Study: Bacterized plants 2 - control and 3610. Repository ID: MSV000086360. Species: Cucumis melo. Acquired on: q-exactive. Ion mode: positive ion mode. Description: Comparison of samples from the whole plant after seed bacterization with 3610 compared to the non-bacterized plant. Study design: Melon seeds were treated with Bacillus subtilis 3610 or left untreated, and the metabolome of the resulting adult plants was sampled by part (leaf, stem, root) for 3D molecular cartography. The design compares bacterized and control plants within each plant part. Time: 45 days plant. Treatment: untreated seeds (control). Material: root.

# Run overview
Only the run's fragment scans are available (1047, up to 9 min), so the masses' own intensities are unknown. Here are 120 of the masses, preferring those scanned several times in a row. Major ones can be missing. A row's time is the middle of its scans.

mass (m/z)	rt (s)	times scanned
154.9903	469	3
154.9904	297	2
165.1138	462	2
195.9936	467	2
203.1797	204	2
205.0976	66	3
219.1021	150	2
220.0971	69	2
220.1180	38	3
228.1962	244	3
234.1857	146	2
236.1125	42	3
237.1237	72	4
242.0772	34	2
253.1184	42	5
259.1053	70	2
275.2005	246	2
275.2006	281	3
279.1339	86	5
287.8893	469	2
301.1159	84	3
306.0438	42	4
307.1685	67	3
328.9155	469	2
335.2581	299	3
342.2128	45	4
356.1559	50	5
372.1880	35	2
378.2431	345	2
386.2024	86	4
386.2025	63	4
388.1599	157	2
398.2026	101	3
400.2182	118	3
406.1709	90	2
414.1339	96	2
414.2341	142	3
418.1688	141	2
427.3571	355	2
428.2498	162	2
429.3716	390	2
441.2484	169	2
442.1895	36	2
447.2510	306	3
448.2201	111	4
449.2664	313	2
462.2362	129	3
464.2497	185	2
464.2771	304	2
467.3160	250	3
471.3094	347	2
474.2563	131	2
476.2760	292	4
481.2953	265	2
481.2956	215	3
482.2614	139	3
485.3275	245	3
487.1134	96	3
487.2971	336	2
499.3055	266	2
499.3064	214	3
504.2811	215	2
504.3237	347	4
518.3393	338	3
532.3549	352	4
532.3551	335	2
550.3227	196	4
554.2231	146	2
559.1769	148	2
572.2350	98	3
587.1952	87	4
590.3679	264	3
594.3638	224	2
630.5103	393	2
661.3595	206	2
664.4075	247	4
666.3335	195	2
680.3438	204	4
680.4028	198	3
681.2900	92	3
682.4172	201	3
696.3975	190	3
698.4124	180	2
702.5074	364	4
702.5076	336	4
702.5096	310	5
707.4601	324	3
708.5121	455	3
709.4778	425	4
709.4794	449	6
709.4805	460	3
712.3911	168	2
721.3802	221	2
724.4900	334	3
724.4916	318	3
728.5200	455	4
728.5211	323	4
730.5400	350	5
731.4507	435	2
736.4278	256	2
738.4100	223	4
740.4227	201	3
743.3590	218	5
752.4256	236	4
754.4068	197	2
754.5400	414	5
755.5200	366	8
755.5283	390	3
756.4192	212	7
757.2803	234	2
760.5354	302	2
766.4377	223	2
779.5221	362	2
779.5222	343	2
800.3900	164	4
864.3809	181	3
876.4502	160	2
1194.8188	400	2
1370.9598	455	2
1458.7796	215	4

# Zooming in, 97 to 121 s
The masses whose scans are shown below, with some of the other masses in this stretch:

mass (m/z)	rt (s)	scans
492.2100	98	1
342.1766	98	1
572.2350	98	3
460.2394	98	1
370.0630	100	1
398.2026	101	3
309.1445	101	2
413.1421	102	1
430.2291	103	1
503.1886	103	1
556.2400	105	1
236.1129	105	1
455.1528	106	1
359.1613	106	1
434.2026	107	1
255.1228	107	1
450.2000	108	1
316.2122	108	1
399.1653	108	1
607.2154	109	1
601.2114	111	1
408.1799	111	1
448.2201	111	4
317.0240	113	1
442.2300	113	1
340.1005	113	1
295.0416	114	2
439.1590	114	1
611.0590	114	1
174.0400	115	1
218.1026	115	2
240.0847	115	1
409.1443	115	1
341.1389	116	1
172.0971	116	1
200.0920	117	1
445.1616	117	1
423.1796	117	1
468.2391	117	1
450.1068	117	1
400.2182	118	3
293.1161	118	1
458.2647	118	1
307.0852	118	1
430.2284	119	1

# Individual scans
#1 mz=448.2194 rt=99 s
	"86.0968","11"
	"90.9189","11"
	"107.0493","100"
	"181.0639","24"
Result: C20H34NO10+; most likely C20H30O10 as [M+NH4]+. No structure assigned. This scan alone may not settle the call.
Peak assignments:
107.0493: C7H7O+
181.0639: C13H9O+
Chance of each structure for C20H30O10 [M+NH4]+:
OCC1OC(OCC2OC(OCCCc3ccccc3)C(O)C(O)C2O)C(O)C1O: 10%
something else: 90%

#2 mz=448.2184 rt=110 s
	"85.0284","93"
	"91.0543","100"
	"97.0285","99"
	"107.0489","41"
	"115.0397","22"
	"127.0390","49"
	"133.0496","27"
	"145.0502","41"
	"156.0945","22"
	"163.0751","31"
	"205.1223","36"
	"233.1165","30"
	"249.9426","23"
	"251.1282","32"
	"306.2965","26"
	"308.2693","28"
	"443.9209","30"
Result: C20H34NO10+; most likely C20H30O10 as [M+NH4]+. No structure assigned.
Peak assignments:
85.0284: C4H5O2+
91.0543: C7H7+
97.0285: C5H5O2+
107.0489: C7H7O+
115.0397: C5H7O3+
127.0390: C6H7O3+
133.0496: C5H9O4+
145.0502: C6H9O4+
163.0751: C10H11O2+
205.1223: C13H17O2+
233.1165: C14H17O3+
251.1282: C14H19O4+ loss of C6H15NO6
Chance of each structure for C20H30O10 [M+NH4]+:
OCC1OC(OCC2OC(OCCCc3ccccc3)C(O)C(O)C2O)C(O)C1O: 13%
something else: 87%

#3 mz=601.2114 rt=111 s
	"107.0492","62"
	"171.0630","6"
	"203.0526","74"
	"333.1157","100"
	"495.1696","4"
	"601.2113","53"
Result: C25H38NaO15+; most likely C25H38O15 as [M+Na]+. No structure assigned. Class: Organooxygen compounds.
Peak assignments:
107.0492: C7H7O+
171.0630: C6H12NaO4+
203.0526: C6H12NaO6+
333.1157: C12H22NaO9+
601.2113: C25H38NaO15+ (precursor)
Chance of each structure for C25H38O15 [M+Na]+:
CCC(C)(OC1OC(CO)C(O)C(O)C1O)C(O)C(=O)OCc1ccc(OC2OC(CO)C(O)C(O)C2O)cc1 (in silico): 11%
CCC(C)(O)C(OC1OC(CO)C(O)C(O)C1O)C(=O)OCc1ccc(OC2OC(CO)C(O)C(O)C2O)cc1 (in silico): 3%
something else: 86%

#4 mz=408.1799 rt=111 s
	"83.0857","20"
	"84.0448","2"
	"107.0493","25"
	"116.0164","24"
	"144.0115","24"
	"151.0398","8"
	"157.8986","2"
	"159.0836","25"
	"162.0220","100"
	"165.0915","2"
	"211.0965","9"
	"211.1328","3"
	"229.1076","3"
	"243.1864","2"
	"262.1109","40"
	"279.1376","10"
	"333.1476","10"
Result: C16H30N3O7S+; most likely C16H29N3O7S as [M+H]+. No structure assigned. Class: Carboxylic acids and derivatives.
Peak assignments:
83.0857: C6H11+
107.0493: C7H7O+
116.0164: C4H6NOS+
144.0115: C5H6NO2S+
151.0398: C8H7O3+
159.0836: C8H15OS+
162.0220: C5H8NO3S+
211.0965: C11H15O4+ loss of C5H15N3O3S
262.1109: C11H20NO4S+ loss of C5H10N2O3
279.1376: C11H23N2O4S+ loss of C5H7NO3
333.1476: C14H25N2O5S+ loss of C2H5NO2

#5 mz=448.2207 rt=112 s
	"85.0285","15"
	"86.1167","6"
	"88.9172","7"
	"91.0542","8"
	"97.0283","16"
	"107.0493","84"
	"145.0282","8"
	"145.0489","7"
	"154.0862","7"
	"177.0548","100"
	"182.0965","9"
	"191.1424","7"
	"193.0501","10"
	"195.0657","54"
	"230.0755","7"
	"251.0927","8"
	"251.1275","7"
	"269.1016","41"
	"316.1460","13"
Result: C20H34NO10+; most likely C20H30O10 as [M+NH4]+. No structure assigned. This scan alone may not settle the call.
Peak assignments:
85.0285: C4H5O2+
91.0542: C7H7+
97.0283: C5H5O2+
107.0493: C7H7O+
145.0282: C9H5O2+
145.0489: C6H9O4+
154.0862: C8H12NO2+
177.0548: C10H9O3+
182.0965: C13H12N+
191.1424: C13H19O+
193.0501: C10H9O4+
195.0657: C10H11O4+
251.1275: C14H19O4+ loss of C6H15NO6
269.1016: C13H17O6+ loss of C7H17NO4
Chance of each structure for C20H30O10 [M+NH4]+:
OCC1OC(OCC2OC(OCCCc3ccccc3)C(O)C(O)C2O)C(O)C1O: 10%
something else: 90%

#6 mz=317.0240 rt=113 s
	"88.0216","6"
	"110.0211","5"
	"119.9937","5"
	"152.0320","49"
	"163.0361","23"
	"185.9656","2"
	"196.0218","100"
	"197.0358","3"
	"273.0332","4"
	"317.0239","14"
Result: Ion formula probably C9H14N2NaO5S2+. Class: Carboxylic acids and derivatives.
Peak assignments:
88.0216: C3H6NS+
110.0211: C3H5NNaO2+
152.0320: C5H7NNaO3+ loss of C4H7NO2S2
273.0332: C8H14N2NaO3S2+ loss of CO2
317.0239: C9H14N2NaO5S2+ (precursor)

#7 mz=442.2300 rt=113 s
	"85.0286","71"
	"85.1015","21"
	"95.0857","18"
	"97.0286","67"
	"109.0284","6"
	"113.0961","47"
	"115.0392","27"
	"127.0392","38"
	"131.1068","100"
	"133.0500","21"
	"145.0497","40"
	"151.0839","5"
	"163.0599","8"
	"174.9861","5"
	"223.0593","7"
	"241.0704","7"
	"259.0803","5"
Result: C18H36NO11+; most likely C18H32O11 as [M+NH4]+. No structure assigned. Class: Fatty Acyls.
Peak assignments:
85.0286: C4H5O2+
85.1015: C6H13+
95.0857: C7H11+
97.0286: C5H5O2+
109.0284: C6H5O2+
113.0961: C7H13O+
115.0392: C5H7O3+
127.0392: C6H7O3+
131.1068: C7H15O2+
133.0500: C5H9O4+
145.0497: C6H9O4+
163.0599: C6H11O5+
223.0593: C11H11O5+
241.0704: C11H13O6+

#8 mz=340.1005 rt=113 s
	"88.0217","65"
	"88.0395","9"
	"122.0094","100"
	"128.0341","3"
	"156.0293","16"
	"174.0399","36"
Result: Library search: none. Candidate ion formulas, none certain: C11H22N3O5S2+, score 0.29. Small ions: 88.0395 C3H6NO2+.

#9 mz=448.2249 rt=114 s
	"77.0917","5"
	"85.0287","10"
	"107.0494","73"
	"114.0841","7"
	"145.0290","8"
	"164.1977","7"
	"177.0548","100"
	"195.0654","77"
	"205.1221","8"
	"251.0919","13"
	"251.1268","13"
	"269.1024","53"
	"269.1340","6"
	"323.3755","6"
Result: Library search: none. No formula scored well. Small ions: 107.0494 C7H7O+, 85.0287 C4H5O2+.

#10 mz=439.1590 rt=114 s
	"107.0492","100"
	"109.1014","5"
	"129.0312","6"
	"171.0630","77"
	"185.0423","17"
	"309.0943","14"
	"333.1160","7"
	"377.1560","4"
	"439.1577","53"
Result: C19H28NaO10+; most likely C19H28O10 as [M+Na]+. No structure assigned. Class: Organooxygen compounds.
Peak assignments:
107.0492: C7H7O+
109.1014: C8H13+
129.0312: C7H6NaO+
171.0630: C6H12NaO4+
185.0423: C6H10NaO5+
309.0943: C13H18NaO7+ loss of C6H10O3
333.1160: C12H22NaO9+ loss of C7H6O
439.1577: C19H28NaO10+ (precursor)

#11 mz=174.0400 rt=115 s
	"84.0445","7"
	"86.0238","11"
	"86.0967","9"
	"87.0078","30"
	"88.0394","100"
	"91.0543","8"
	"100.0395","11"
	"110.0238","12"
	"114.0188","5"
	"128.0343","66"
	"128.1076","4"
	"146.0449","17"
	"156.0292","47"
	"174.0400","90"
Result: The ion is C6H8NO5+.
Peak assignments:
84.0445: C4H6NO+ loss of C2H2O4
86.0238: C3H4NO2+ loss of C3H4O3
87.0078: C3H3O3+ loss of C3H5NO2
88.0394: C3H6NO2+ loss of C3H2O3
100.0395: C4H6NO2+ loss of C2H2O3
110.0238: C5H4NO2+ loss of CH2O2 + H2O
114.0188: C4H4NO3+ loss of C2H4O2
128.0343: C5H6NO3+ loss of CH2O2
146.0449: C5H8NO4+ loss of CO
156.0292: C6H6NO4+ loss of H2O
174.0400: C6H8NO5+ (precursor)

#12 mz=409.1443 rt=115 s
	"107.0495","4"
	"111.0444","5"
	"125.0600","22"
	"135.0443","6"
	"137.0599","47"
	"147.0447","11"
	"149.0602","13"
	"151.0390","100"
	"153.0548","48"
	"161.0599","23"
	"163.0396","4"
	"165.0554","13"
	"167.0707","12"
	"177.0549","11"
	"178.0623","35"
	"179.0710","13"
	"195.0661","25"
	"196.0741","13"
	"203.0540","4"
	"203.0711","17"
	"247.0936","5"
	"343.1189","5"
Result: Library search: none. Candidate ion formulas, none certain: C27H21O4+, score 0.69; C15H25N2O11+, score 0.15; C19H25N2O6S+, score 0.10. Under C27H21O4+: peaks explained: 203.0711 C12H11O3+, 195.0661 C10H11O4+, 179.0710 C10H11O3+, 177.0549 C10H9O3+, 167.0707 C9H11O3+, 165.0554 C9H9O3+, 163.0396 C9H7O3+, 161.0599 C10H9O2+, 153.0548 C8H9O3+, 151.0390 C8H7O3+, 149.0602 C9H9O2+, 147.0447 C9H7O2+, 137.0599 C8H9O2+, 135.0443 C8H7O2+, 125.0600 C7H9O2+, 111.0444 C6H7O2+.

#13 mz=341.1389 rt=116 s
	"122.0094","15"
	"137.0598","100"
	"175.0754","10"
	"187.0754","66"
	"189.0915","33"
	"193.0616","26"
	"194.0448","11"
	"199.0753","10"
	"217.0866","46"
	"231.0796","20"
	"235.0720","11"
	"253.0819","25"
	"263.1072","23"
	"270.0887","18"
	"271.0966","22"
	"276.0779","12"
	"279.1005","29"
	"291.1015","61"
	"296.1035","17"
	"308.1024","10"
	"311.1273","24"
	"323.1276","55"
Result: The ion is C20H21O5+.
Peak assignments:
137.0598: C8H9O2+
175.0754: C11H11O2+ loss of C9H10O3
187.0754: C12H11O2+ loss of C8H10O3
189.0915: C12H13O2+ loss of C8H8O3
199.0753: C13H11O2+ loss of C7H10O3
217.0866: C13H13O3+ loss of C7H8O2
231.0796: C17H11O+
263.1072: C18H15O2+ loss of C2H6O3
270.0887: C16H14O4+•
271.0966: C16H15O4+ loss of C4H6O
276.0779: C18H12O3+•
279.1005: C18H15O3+ loss of C2H6O2
291.1015: C19H15O3+
296.1035: C18H16O4+•
311.1273: C19H19O4+ loss of CH2O
323.1276: C20H19O4+ loss of H2O

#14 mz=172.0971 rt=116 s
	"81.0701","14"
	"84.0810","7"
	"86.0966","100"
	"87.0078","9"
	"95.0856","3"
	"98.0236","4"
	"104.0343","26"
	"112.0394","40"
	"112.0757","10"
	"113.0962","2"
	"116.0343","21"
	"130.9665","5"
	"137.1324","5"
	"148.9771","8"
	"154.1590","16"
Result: The ion is C8H14NO3+. Possibly formed in the source.
Peak assignments:
81.0701: C6H9+ loss of C2H5NO3
84.0810: C5H10N+ loss of C3H4O3
86.0966: C5H12N+ loss of C3H2O3
87.0078: C3H3O3+ loss of C5H11N
104.0343: C3H6NO3+ loss of C5H8
112.0394: C5H6NO2+ loss of C3H8O
112.0757: C6H10NO+ loss of C2H4O2
116.0343: C4H6NO3+ loss of C4H8

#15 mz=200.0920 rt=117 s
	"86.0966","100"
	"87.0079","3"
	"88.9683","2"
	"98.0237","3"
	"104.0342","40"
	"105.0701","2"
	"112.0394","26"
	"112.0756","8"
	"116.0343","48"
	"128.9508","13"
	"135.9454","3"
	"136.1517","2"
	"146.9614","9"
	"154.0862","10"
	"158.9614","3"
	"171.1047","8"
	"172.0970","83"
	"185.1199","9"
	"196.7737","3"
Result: The ion is C9H14NO4+.
Peak assignments:
86.0966: C5H12N+ loss of C4H2O4
104.0342: C3H6NO3+ loss of C6H8O
112.0394: C5H6NO2+ loss of C4H8O2
112.0756: C6H10NO+ loss of C3H4O3
116.0343: C4H6NO3+ loss of C5H8O
154.0862: C8H12NO2+ loss of CH2O2
172.0970: C8H14NO3+ loss of CO

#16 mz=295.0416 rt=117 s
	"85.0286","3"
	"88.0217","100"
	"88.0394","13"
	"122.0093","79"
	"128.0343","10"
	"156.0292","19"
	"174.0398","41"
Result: Ion formula probably C9H15N2O5S2+. Another ion of the same compound would help confirm this.
Peak assignments:
88.0217: C3H6NS+
88.0394: C3H6NO2+
128.0343: C5H6NO3+ loss of C4H9NO2S2
156.0292: C6H6NO4+ loss of C3H9NOS2

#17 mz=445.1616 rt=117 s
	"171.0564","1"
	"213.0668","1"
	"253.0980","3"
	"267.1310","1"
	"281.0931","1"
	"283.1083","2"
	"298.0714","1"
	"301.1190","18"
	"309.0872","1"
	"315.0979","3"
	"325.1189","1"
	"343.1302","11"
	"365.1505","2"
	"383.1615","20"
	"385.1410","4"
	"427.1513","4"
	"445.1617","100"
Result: C17H30N2NaO8S+; most likely C17H30N2O8S as [M+Na]+. No structure assigned. Another ion of the same compound would help confirm this.
Peak assignments:
171.0564: C5H12N2NaOS+
253.0980: C10H18N2NaO2S+ loss of C7H12O6
267.1310: C11H20N2NaO4+ loss of C6H10O4S
281.0931: C11H18N2NaO3S+ loss of C6H12O5
283.1083: C11H20N2NaO3S+ loss of C6H10O5
309.0872: C12H18N2NaO4S+ loss of C5H12O4
315.0979: C11H20N2NaO5S+ loss of C6H10O3
343.1302: C13H24N2NaO5S+ loss of C4H6O3
365.1505: C16H26N2NaO4S+ loss of CH4O4
383.1615: C16H28N2NaO5S+ loss of CH2O3
385.1410: C15H26N2NaO6S+ loss of C2H4O2
427.1513: C17H28N2NaO7S+ loss of H2O
445.1617: C17H30N2NaO8S+ (precursor)

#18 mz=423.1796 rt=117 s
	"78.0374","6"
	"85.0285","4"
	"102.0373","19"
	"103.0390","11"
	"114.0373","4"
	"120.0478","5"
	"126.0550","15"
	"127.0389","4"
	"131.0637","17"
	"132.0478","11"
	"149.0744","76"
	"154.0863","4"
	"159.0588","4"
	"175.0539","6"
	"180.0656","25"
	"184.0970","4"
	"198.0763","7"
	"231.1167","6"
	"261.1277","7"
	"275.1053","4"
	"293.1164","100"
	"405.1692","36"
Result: Elutes with scan 17, and the two masses fit one molecule, C17H30N2O8S, as [M+Na]+ there and [M+H]+ here. That would make the ion C17H31N2O8S+.
Peak assignments:
78.0374: C2H8NS+
85.0285: C4H5O2+
102.0373: C4H8NS+
103.0390: C4H7O3+
114.0373: C5H8NS+
120.0478: C4H10NOS+
126.0550: C6H8NO2+
127.0389: C6H7O3+
131.0637: C5H11N2S+
132.0478: C5H10NOS+
149.0744: C5H13N2OS+
180.0656: C9H10NO3+
198.0763: C9H12NO4+
231.1167: C10H19N2O2S+ loss of C7H12O6
261.1277: C11H21N2O3S+ loss of C6H10O5
293.1164: C11H21N2O5S+ loss of C6H10O3
405.1692: C17H29N2O7S+ loss of H2O
Chance of each structure for C17H30N2O8S [M+H]+:
CC(C)(CO)C(O)C(=O)NCCC(=O)NCCSC(=O)CC(O)CCC(=O)O: 11%
CC(O)(CC(=O)O)CC(=O)SCCNC(=O)CCNC(=O)C(O)C(C)(C)CO (in silico): 5%
something else: 84%

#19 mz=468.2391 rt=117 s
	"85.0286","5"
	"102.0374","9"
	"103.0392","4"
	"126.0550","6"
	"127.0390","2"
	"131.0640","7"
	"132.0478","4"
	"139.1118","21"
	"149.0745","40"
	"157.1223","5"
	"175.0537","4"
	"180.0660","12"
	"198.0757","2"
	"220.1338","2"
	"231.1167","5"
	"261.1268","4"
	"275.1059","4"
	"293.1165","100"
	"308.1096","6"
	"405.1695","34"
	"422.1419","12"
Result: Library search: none. Candidate ion formulas, none certain: C19H38N3O8S+, score 0.09. Small ions: 139.1118 C9H15O+, 126.0550 C6H8NO2+.

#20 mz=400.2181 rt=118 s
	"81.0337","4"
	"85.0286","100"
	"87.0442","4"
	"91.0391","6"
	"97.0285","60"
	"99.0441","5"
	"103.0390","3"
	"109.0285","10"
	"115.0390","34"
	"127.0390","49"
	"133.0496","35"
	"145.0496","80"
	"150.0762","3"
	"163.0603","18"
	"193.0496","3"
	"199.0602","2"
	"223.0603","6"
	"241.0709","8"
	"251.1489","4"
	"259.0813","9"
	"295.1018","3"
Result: C16H34NO10+; most likely C16H30O10 as [M+NH4]+. No structure assigned. Class: Fatty Acyls.
Peak assignments:
85.0286: C4H5O2+
87.0442: C4H7O2+
91.0391: C3H7O3+
97.0285: C5H5O2+
99.0441: C5H7O2+
109.0285: C6H5O2+
115.0390: C5H7O3+
127.0390: C6H7O3+
133.0496: C5H9O4+
145.0496: C6H9O4+
163.0603: C6H11O5+
251.1489: C11H23O6+ loss of C5H11NO4
Chance of each structure for C16H30O10 [M+NH4]+:
CC(C)CCOC1OC(COC2OCC(O)C(O)C2O)C(O)C(O)C1O: 13%
CCCCCOC1OC(COC2OCC(O)C(O)C2O)C(O)C(O)C1O (in silico): 7%
something else: 80%

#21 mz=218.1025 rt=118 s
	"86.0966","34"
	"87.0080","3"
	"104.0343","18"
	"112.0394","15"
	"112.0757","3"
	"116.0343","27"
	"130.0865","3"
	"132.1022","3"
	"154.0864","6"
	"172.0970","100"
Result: C9H16NO5+; most likely C9H15NO5 as [M+H]+. No structure assigned. Class: Carboxylic acids and derivatives.
Peak assignments:
86.0966: C5H12N+ loss of C4H4O5
104.0343: C3H6NO3+ loss of C6H10O2
112.0394: C5H6NO2+ loss of C4H10O3
116.0343: C4H6NO3+ loss of C5H10O2
154.0864: C8H12NO2+ loss of CH2O2 + H2O
172.0970: C8H14NO3+ loss of CH2O2
Chance of each structure for C9H15NO5 [M+H]+:
2-[(2-carboxyacetyl)amino]-4-methylpentanoic acid, CC(C)CC(NC(=O)CC(=O)O)C(=O)O (in silico): 20%
something else: 80%

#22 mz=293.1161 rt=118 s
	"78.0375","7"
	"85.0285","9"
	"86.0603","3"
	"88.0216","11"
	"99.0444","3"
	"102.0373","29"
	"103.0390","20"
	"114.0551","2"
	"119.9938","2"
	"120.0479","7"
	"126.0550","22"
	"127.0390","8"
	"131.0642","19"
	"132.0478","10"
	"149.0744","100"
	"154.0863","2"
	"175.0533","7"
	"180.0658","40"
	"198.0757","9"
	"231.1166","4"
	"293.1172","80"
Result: The ion is C11H21N2O5S+.
Peak assignments:
78.0375: C2H8NS+
85.0285: C4H5O2+
88.0216: C3H6NS+
102.0373: C4H8NS+ loss of C7H13NO5
103.0390: C4H7O3+ loss of C7H14N2O2S
120.0479: C4H10NOS+ loss of C7H11NO4
126.0550: C6H8NO2+ loss of C5H13NO3S
127.0390: C6H7O3+ loss of C5H14N2O2S
131.0642: C5H11N2S+ loss of C6H10O5
132.0478: C5H10NOS+ loss of C6H11NO4
149.0744: C5H13N2OS+ loss of C6H8O4
175.0533: C6H11N2O2S+ loss of C5H10O3
180.0658: C9H10NO3+
198.0757: C9H12NO4+
231.1166: C10H19N2O2S+ loss of CH2O3
293.1172: C11H21N2O5S+ (precursor)

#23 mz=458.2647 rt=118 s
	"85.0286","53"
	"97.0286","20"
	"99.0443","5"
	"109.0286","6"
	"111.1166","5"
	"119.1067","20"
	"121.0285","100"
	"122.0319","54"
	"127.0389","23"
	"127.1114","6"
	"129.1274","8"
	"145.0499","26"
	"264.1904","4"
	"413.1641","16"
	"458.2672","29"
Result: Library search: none. Candidate ion formulas, none certain: C25H36N3O5+, score 0.25. Small ions: 129.1274 C8H17O+, 127.0389 C6H7O3+, 119.1067 C6H15O2+, 111.1166 C8H15+, 109.0286 C6H5O2+, 97.0286 C5H5O2+, 85.0286 C4H5O2+.

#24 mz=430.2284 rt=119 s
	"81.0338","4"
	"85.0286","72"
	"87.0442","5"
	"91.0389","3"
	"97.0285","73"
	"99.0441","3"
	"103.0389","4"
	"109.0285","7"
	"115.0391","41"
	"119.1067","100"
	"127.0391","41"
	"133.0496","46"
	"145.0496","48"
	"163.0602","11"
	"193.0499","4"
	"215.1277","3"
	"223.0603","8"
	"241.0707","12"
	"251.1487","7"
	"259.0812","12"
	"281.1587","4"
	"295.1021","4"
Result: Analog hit: 3-Hexenylvicianoside | CCC=CCCOC1OC(COC2OCC(O)C(O)C2O)C(O)C(O)C1O | [M+NH4]+ | delta +18.0106 | +H2O. That gives C17H36NO11+. Treat the relationship as a lead only.
Peak assignments:
85.0286: C4H5O2+
87.0442: C4H7O2+
91.0389: C3H7O3+
97.0285: C5H5O2+
99.0441: C5H7O2+
103.0389: C4H7O3+
109.0285: C6H5O2+
115.0391: C5H7O3+
119.1067: C6H15O2+
127.0391: C6H7O3+
133.0496: C5H9O4+
145.0496: C6H9O4+
163.0602: C6H11O5+
193.0499: C10H9O4+
215.1277: C11H19O4+
223.0603: C11H11O5+
251.1487: C11H23O6+ loss of C6H13NO5
281.1587: C12H25O7+ loss of C5H11NO4

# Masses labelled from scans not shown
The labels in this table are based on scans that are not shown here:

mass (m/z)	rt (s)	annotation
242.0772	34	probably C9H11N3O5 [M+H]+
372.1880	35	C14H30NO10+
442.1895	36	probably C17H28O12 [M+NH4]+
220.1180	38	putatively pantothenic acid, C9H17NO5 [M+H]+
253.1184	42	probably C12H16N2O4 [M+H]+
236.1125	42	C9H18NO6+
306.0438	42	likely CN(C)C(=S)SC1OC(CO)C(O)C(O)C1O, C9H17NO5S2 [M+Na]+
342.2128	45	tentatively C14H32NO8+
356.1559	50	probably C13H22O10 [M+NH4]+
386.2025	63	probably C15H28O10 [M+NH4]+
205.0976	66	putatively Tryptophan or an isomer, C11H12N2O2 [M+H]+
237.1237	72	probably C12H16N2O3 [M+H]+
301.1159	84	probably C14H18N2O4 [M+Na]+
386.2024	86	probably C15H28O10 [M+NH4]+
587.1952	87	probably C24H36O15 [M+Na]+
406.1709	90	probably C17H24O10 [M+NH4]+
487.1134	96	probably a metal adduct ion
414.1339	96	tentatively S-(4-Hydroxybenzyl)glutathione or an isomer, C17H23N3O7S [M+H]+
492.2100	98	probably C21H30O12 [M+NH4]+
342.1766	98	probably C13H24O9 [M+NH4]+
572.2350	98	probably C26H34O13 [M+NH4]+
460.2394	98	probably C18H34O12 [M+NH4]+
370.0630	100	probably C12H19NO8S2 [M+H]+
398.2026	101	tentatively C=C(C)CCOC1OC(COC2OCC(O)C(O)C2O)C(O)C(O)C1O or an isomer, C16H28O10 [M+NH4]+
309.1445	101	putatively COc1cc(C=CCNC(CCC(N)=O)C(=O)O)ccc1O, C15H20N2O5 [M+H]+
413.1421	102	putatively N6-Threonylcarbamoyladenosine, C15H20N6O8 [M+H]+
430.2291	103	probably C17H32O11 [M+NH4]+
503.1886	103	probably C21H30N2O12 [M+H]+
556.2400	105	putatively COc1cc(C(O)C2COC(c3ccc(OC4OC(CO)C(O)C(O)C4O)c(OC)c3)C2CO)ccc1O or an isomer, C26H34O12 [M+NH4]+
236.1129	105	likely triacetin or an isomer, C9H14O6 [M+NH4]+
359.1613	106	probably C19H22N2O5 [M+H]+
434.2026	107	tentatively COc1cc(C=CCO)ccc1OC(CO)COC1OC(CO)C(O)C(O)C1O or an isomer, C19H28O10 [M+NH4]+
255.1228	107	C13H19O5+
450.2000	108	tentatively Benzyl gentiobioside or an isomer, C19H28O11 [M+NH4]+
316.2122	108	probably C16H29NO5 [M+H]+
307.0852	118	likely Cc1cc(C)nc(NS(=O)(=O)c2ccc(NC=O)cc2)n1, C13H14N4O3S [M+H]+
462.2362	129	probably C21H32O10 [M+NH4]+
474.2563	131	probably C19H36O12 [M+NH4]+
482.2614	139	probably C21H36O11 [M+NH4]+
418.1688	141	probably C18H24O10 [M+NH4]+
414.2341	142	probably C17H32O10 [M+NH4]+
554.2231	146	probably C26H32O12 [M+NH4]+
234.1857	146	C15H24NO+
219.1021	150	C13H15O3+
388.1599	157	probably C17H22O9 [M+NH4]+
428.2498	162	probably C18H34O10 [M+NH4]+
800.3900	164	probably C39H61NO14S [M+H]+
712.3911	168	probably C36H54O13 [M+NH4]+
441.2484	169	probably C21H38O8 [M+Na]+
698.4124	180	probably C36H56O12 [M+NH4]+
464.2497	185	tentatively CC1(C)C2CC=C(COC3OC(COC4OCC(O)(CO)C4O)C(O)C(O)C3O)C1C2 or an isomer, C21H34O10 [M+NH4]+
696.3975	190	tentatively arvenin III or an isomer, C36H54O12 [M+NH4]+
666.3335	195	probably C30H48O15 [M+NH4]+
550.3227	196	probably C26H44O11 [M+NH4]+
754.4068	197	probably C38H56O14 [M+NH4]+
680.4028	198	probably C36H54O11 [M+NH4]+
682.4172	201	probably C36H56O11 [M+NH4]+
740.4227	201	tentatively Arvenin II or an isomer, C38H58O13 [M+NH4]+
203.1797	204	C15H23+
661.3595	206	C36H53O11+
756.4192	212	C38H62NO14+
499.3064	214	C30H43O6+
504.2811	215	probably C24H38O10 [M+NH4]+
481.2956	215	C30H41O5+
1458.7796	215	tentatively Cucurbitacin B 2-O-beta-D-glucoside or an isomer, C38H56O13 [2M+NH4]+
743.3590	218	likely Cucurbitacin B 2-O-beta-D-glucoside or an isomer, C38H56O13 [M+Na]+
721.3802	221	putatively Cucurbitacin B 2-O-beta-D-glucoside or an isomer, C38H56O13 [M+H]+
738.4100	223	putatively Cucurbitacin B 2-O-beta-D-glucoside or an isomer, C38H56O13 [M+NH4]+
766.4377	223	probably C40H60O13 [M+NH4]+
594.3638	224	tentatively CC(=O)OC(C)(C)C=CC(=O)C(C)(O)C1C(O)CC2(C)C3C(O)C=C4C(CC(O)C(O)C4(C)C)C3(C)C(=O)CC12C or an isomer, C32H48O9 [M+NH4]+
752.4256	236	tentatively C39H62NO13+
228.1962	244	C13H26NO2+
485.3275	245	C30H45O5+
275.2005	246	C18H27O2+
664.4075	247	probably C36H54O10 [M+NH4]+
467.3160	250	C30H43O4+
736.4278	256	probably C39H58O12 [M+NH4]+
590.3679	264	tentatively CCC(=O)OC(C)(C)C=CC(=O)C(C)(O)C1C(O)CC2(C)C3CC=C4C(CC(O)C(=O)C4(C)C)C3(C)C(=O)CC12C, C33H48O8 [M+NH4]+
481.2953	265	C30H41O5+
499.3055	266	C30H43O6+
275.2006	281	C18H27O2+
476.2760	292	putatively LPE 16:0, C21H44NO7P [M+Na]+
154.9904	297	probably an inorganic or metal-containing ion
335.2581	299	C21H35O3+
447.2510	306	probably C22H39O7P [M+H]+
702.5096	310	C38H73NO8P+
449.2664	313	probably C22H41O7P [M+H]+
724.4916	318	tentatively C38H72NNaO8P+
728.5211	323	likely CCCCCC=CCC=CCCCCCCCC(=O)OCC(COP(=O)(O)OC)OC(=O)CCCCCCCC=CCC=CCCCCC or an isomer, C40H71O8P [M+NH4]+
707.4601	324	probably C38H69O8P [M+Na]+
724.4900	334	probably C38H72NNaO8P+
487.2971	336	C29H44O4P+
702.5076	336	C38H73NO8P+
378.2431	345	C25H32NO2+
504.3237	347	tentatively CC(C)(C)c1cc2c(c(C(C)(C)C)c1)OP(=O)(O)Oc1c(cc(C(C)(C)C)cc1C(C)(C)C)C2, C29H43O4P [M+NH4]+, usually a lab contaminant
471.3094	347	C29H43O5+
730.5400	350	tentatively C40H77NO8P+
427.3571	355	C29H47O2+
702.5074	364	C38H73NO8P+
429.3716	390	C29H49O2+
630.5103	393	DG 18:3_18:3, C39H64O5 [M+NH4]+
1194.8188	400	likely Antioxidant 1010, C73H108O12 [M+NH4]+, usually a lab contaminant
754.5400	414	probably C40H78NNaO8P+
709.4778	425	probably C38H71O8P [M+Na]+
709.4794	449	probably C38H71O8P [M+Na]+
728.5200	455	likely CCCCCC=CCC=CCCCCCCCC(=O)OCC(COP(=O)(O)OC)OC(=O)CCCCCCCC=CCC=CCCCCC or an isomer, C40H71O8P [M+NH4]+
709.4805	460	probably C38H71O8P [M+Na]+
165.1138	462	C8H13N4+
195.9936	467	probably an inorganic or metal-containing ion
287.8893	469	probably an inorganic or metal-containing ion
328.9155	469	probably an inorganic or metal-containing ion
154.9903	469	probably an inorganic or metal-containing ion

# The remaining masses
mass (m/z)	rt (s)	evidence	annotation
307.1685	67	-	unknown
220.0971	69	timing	probably [M+H-NH3]+ of the molecule that gives 237.1237 (C12H16N2O3)
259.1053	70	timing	probably [M+Na]+ of the molecule that gives 237.1237 (C12H16N2O3)
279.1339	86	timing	probably [M+H]+ of the molecule that gives 301.1159 (C14H18N2O4)
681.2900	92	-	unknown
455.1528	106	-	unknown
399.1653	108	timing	probably [M+H-H2O]+ of the molecule that gives 434.2026 (tentatively COc1cc(C=CCO)ccc1OC(CO)COC1OC(CO)C(O)C(O)C1O or an isomer)
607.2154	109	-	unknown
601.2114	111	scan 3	probably C25H38O15 [M+Na]+
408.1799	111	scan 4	probably C16H29N3O7S [M+H]+
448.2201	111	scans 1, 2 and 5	probably C20H30O10 [M+NH4]+
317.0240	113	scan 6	tentatively C9H14N2NaO5S2+
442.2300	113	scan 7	probably C18H32O11 [M+NH4]+
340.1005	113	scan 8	unknown
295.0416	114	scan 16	tentatively C9H15N2O5S2+
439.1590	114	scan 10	probably C19H28O10 [M+Na]+
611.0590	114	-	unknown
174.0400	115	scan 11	C6H8NO5+
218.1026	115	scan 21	probably C9H15NO5 [M+H]+
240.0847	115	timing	probably [M+Na]+ of the molecule that gives 218.1026 (C9H15NO5)
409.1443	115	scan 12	unknown
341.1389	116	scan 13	C20H21O5+
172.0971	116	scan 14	C8H14NO3+
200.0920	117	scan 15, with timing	probably [M+H-H2O]+ of the molecule that gives 218.1026 (C9H15NO5)
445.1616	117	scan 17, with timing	probably [M+Na]+ of the molecule that gives 423.1796 (C17H30N2O8S)
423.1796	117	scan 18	probably C17H30N2O8S [M+H]+
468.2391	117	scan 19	unknown
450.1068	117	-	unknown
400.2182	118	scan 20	probably C16H30O10 [M+NH4]+
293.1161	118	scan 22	C11H21N2O5S+
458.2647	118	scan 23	unknown
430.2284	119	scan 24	C17H36NO11+
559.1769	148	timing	probably [M+Na]+ of the molecule that gives 554.2231 (C26H32O12)
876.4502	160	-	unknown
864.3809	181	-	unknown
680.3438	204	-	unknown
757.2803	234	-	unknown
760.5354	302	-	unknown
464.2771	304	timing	probably [M+NH4]+ of the molecule that gives 447.2510 (C22H39O7P)
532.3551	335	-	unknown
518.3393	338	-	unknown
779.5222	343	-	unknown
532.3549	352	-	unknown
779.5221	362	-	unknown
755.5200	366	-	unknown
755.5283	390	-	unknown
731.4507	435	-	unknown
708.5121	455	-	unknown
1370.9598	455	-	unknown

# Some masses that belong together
- At 72 s, 3 masses probably come from one molecule, C12H16N2O3: 237.1237 [M+H]+, 259.1053 [M+Na]+ and 220.0971 [M+H-NH3]+.
- At 84 s, 2 masses probably come from one molecule, C14H18N2O4: 301.1159 [M+Na]+ and 279.1339 [M+H]+.
- At 107 s, 2 masses probably come from one molecule, tentatively COc1cc(C=CCO)ccc1OC(CO)COC1OC(CO)C(O)C(O)C1O or an isomer (C19H28O10): 434.2026 [M+NH4]+ and 399.1653 [M+H-H2O]+.
- At 115 s, 3 masses probably come from one molecule, C9H15NO5: 218.1026 [M+H]+, 240.0847 [M+Na]+ and 200.0920 [M+H-H2O]+.
- At 117 s, 2 masses probably come from one molecule, C17H30N2O8S: 423.1796 [M+H]+ and 445.1616 [M+Na]+.
- At 146 s, 2 masses probably come from one molecule, C26H32O12: 554.2231 [M+NH4]+ and 559.1769 [M+Na]+.
- At 306 s, 2 masses probably come from one molecule, C22H39O7P: 447.2510 [M+H]+ and 464.2771 [M+NH4]+.